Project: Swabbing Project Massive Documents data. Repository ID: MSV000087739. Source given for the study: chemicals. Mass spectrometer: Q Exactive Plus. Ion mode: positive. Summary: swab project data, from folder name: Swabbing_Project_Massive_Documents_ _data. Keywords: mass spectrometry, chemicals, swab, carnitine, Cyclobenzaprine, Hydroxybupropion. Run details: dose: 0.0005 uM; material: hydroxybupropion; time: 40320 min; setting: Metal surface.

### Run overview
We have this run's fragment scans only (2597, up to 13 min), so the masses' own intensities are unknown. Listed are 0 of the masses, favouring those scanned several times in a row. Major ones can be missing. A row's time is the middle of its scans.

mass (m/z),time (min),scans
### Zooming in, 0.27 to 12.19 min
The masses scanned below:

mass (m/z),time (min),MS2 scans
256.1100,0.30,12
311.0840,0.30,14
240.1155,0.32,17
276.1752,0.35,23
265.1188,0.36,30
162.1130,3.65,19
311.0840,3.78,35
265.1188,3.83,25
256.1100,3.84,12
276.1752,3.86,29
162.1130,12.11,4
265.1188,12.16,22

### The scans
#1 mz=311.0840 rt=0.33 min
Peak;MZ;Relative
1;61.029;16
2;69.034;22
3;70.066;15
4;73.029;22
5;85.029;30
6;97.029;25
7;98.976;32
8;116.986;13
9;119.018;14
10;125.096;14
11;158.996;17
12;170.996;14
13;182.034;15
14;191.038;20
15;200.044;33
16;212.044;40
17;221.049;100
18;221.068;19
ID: Reads as calcium adduct ion (CaC10H23O6S+). (p = 0.70)

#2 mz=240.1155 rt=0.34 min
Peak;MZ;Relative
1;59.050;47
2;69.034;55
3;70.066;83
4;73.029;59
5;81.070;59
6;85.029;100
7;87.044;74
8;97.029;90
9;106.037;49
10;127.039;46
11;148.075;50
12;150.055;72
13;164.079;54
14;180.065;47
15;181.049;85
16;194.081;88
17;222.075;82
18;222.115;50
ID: Likely metal adduct ion. A better scan would help confirm this. (p = 0.69)

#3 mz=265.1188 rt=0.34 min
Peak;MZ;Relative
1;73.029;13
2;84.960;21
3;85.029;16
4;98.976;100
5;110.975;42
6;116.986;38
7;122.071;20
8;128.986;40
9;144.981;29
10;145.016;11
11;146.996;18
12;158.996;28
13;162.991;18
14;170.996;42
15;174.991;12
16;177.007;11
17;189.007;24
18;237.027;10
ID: Reads as calcium adduct ion (CaC7H21N4O4+). (p = 0.87)

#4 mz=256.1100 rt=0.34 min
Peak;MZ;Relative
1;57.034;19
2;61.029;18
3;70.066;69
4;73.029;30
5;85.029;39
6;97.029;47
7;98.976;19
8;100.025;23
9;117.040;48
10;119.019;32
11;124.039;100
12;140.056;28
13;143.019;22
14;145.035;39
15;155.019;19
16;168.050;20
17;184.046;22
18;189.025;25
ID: Likely inorganic or metal-containing ion. A better scan would help confirm this. (p = 0.78)

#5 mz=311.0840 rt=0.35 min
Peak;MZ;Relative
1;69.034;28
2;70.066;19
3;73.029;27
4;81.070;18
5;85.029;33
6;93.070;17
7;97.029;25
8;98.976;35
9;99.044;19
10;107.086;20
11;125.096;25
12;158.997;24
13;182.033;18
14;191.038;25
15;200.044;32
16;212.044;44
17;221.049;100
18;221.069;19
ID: Reads as calcium adduct ion (CaC10H23O6S+). A better scan would help confirm this. (p = 0.69)

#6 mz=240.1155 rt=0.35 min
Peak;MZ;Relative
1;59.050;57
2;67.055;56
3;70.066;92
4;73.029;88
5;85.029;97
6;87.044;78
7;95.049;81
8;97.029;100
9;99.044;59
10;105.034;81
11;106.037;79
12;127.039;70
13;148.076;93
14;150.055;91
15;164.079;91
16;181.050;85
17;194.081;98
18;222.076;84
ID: Likely metal adduct ion. A better scan would help confirm this. (p = 0.69)

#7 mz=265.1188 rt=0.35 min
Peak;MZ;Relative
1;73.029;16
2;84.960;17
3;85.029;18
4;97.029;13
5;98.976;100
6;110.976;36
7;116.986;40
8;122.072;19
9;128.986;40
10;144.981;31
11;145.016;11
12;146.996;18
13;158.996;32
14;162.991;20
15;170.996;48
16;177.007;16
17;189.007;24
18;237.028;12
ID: Reads as calcium adduct ion (CaC7H21N4O4+). (p = 0.87)

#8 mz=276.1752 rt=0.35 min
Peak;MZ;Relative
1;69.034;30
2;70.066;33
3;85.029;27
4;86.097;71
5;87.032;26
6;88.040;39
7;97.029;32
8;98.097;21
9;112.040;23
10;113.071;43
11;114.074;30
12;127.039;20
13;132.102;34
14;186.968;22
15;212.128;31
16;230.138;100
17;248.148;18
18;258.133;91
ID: Likely inorganic or metal-containing ion. A better scan would help confirm this. (p = 0.76)

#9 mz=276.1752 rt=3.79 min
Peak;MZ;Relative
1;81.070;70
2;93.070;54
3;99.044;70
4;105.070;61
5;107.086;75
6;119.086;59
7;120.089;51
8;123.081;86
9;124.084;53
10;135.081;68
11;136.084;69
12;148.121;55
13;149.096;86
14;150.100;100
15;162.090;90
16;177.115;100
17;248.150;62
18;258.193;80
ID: Best ion formula, uncertain: C20H22N+. The call may need more than this one scan.

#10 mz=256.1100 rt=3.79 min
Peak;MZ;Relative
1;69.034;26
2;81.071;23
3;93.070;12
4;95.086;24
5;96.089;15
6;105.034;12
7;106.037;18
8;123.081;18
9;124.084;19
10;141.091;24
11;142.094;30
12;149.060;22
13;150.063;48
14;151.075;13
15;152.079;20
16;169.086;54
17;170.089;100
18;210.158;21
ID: Fragments with one fitting formula: 95.086 C7H11+, 93.070 C7H9+, 81.071 C6H9+, 69.034 C4H5O+.

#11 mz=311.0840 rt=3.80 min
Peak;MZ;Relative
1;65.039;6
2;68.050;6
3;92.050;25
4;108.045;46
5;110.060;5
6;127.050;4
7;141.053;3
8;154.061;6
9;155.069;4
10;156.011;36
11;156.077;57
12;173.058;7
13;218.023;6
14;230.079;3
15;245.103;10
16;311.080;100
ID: [M+H]+ of C12H14N4O4S; probably Sulfadimethoxine, COc1cc(NS(=O)(=O)c2ccc(N)cc2)nc(OC)n1 or a near isomer. (p = 0.78).
Chance of each structure for C12H14N4O4S [M+H]+: Sulfadimethoxine, COc1cc(NS(=O)(=O)c2ccc(N)cc2)nc(OC)n1 37% | Sulfadoxine, COc1ncnc(NS(=O)(=O)c2ccc(N)cc2)c1OC 11% | sulphamoprine, COc1cc(OC)nc(NS(=O)(=O)c2ccc(N)cc2)n1 4% | other 48%
Peak formulas, by exact mass: 65.039 C5H5+ | 68.050 C4H6N+ | 92.050 C6H6N+ | 108.045 C6H6NO+ | 110.060 C6H8NO+ | 127.050 C5H7N2O2+ | 154.061 C6H8N3O2+ | 156.011 C6H6NO2S+ | 156.077 C6H10N3O2+ | 173.058 C9H7N3O+• | 218.023 C6H8N3O4S+ (loss of C6H7N) | 245.103 C12H13N4O2+ (loss of H2O2S) | 311.080 precursor

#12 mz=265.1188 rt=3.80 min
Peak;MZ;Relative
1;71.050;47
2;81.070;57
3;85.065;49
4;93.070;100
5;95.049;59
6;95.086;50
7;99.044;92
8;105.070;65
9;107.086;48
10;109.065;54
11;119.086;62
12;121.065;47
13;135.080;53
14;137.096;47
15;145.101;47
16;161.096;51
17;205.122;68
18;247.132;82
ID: [M+H]+ of C13H16N2O4, probably Phenylacetylglutamine, NC(=O)CCC(NC(=O)Cc1ccccc1)C(=O)O. A better scan would help confirm this. (p = 0.73).
Chance of each structure for C13H16N2O4 [M+H]+: Phenylacetylglutamine, NC(=O)CCC(NC(=O)Cc1ccccc1)C(=O)O 73% | other 27%
Peak formulas, by exact mass: 71.050 C4H7O+ | 81.070 C6H9+ | 85.065 C5H9O+ | 93.070 C7H9+ from *Cc1ccccc1 | 95.049 C6H7O+ | 95.086 C7H11+ | 99.044 C5H7O2+ | 105.070 C8H9+ | 107.086 C8H11+ | 109.065 C7H9O+ | 119.086 C9H11+ | 121.065 C8H9O+ from *C(=O)Cc1ccccc1 | 135.080 C9H11O+ | 137.096 C9H13O+ | 145.101 C11H13+ | 161.096 C11H13O+

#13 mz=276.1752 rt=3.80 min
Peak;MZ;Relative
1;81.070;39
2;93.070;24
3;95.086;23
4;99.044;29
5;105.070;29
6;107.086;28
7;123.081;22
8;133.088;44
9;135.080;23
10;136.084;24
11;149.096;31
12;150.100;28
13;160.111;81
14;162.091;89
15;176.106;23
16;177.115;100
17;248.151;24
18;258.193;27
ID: Best ion formula, uncertain: C20H22N+. The call may need more than this one scan.

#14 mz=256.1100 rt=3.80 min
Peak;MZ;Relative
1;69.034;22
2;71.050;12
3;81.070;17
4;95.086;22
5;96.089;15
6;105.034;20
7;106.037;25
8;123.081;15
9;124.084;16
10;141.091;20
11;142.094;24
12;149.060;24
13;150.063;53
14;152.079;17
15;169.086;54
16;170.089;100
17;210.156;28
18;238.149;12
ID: Fragments with one fitting formula: 95.086 C7H11+, 81.070 C6H9+, 71.050 C4H7O+, 69.034 C4H5O+.

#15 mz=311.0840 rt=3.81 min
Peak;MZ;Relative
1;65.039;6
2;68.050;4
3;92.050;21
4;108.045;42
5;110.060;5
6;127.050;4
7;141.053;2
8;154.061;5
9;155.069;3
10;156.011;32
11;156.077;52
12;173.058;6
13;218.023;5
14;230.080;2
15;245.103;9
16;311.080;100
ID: [M+H]+ of C12H14N4O4S; probably Sulfadimethoxine, COc1cc(NS(=O)(=O)c2ccc(N)cc2)nc(OC)n1 or a near isomer. (p = 0.78).
Chance of each structure for C12H14N4O4S [M+H]+: Sulfadimethoxine, COc1cc(NS(=O)(=O)c2ccc(N)cc2)nc(OC)n1 37% | Sulfadoxine, COc1ncnc(NS(=O)(=O)c2ccc(N)cc2)c1OC 11% | sulphamoprine, COc1cc(OC)nc(NS(=O)(=O)c2ccc(N)cc2)n1 4% | other 48%
Peak formulas, by exact mass: 65.039 C5H5+ | 68.050 C4H6N+ | 92.050 C6H6N+ | 108.045 C6H6NO+ | 110.060 C6H8NO+ | 127.050 C5H7N2O2+ | 154.061 C6H8N3O2+ | 156.011 C6H6NO2S+ | 156.077 C6H10N3O2+ | 173.058 C9H7N3O+• | 218.023 C6H8N3O4S+ (loss of C6H7N) | 245.103 C12H13N4O2+ (loss of H2O2S) | 311.080 precursor

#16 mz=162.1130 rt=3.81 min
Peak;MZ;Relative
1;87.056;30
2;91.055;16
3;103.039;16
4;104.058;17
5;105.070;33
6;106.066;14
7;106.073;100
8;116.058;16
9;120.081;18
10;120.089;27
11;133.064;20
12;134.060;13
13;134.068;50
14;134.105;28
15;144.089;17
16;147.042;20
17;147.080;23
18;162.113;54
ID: Best ion formula, uncertain: C7H16NO3+. A better scan would help confirm this. Much of the strong signal is not assigned to this ion.

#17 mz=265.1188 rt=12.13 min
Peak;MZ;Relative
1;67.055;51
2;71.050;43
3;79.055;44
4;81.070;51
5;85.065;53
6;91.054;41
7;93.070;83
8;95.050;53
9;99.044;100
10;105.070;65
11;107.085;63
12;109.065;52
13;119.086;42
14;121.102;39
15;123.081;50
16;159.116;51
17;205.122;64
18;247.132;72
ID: Best ion formula, uncertain: C13H17N2O4+. A better scan would help confirm this. (p = 0.83).
Chance of each structure for C13H16N2O4 [M+H]+: Phenylacetylglutamine, NC(=O)CCC(NC(=O)Cc1ccccc1)C(=O)O 17% | other 83%
Peak formulas, by exact mass: 67.055 C5H7+ | 71.050 C4H7O+ | 79.055 C6H7+ | 81.070 C6H9+ | 85.065 C5H9O+ | 91.054 C7H7+ | 93.070 C7H9+ | 95.050 C6H7O+ | 99.044 C5H7O2+ | 105.070 C8H9+ | 107.085 C8H11+ | 109.065 C7H9O+ | 119.086 C9H11+ | 159.116 C12H15+

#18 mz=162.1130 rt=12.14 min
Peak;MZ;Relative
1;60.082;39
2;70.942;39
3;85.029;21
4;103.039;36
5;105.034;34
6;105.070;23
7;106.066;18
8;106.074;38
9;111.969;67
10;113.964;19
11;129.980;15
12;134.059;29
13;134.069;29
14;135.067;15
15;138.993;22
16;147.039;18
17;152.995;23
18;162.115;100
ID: Ion formula C7H16NO3+; adduct and structure open.

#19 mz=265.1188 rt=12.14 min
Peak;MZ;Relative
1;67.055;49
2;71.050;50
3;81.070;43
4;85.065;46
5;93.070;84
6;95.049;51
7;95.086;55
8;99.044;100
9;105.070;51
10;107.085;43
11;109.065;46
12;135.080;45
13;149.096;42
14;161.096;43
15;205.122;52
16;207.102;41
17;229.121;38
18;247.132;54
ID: Best ion formula, uncertain: C13H17N2O4+. A better scan would help confirm this. (p = 0.83).
Chance of each structure for C13H16N2O4 [M+H]+: Phenylacetylglutamine, NC(=O)CCC(NC(=O)Cc1ccccc1)C(=O)O 17% | other 83%
Peak formulas, by exact mass: 67.055 C5H7+ | 71.050 C4H7O+ | 81.070 C6H9+ | 85.065 C5H9O+ | 93.070 C7H9+ | 95.049 C6H7O+ | 95.086 C7H11+ | 99.044 C5H7O2+ | 105.070 C8H9+ | 107.085 C8H11+ | 109.065 C7H9O+ | 135.080 C9H11O+ | 149.096 C10H13O+ | 161.096 C11H13O+ | 207.102 C12H15O3+ (loss of CH2N2O)

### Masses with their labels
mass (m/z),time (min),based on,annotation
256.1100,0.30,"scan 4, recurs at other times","probably an inorganic or metal-containing ion (perhaps background, or a peak's tail)"
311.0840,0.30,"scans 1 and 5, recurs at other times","probably a calcium adduct ion (perhaps background, or a peak's tail)"
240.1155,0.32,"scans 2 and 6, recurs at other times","probably a metal adduct ion (perhaps background, or a peak's tail)"
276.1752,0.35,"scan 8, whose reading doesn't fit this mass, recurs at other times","not assigned (perhaps background, or a peak's tail)"
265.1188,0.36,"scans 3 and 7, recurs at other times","probably a calcium adduct ion (perhaps background, or a peak's tail)"
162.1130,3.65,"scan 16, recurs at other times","tentatively C7H16NO3+ (the spectrum may be mixed) (perhaps background, or a peak's tail)"
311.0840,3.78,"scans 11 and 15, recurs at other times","likely Sulfadimethoxine or an isomer, C12H14N4O4S [M+H]+, often an added standard (perhaps background, or a peak's tail)"
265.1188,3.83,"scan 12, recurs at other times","likely Phenylacetylglutamine, C13H16N2O4 [M+H]+ (perhaps background, or a peak's tail)"
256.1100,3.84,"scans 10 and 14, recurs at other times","not assigned (perhaps background, or a peak's tail)"
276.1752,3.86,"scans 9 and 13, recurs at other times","tentatively C20H22N+ (perhaps background, or a peak's tail)"
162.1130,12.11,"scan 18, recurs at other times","probably C7H16NO3+ (perhaps background, or a peak's tail)"
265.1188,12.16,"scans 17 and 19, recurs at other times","tentatively C13H17N2O4+ (perhaps background, or a peak's tail)"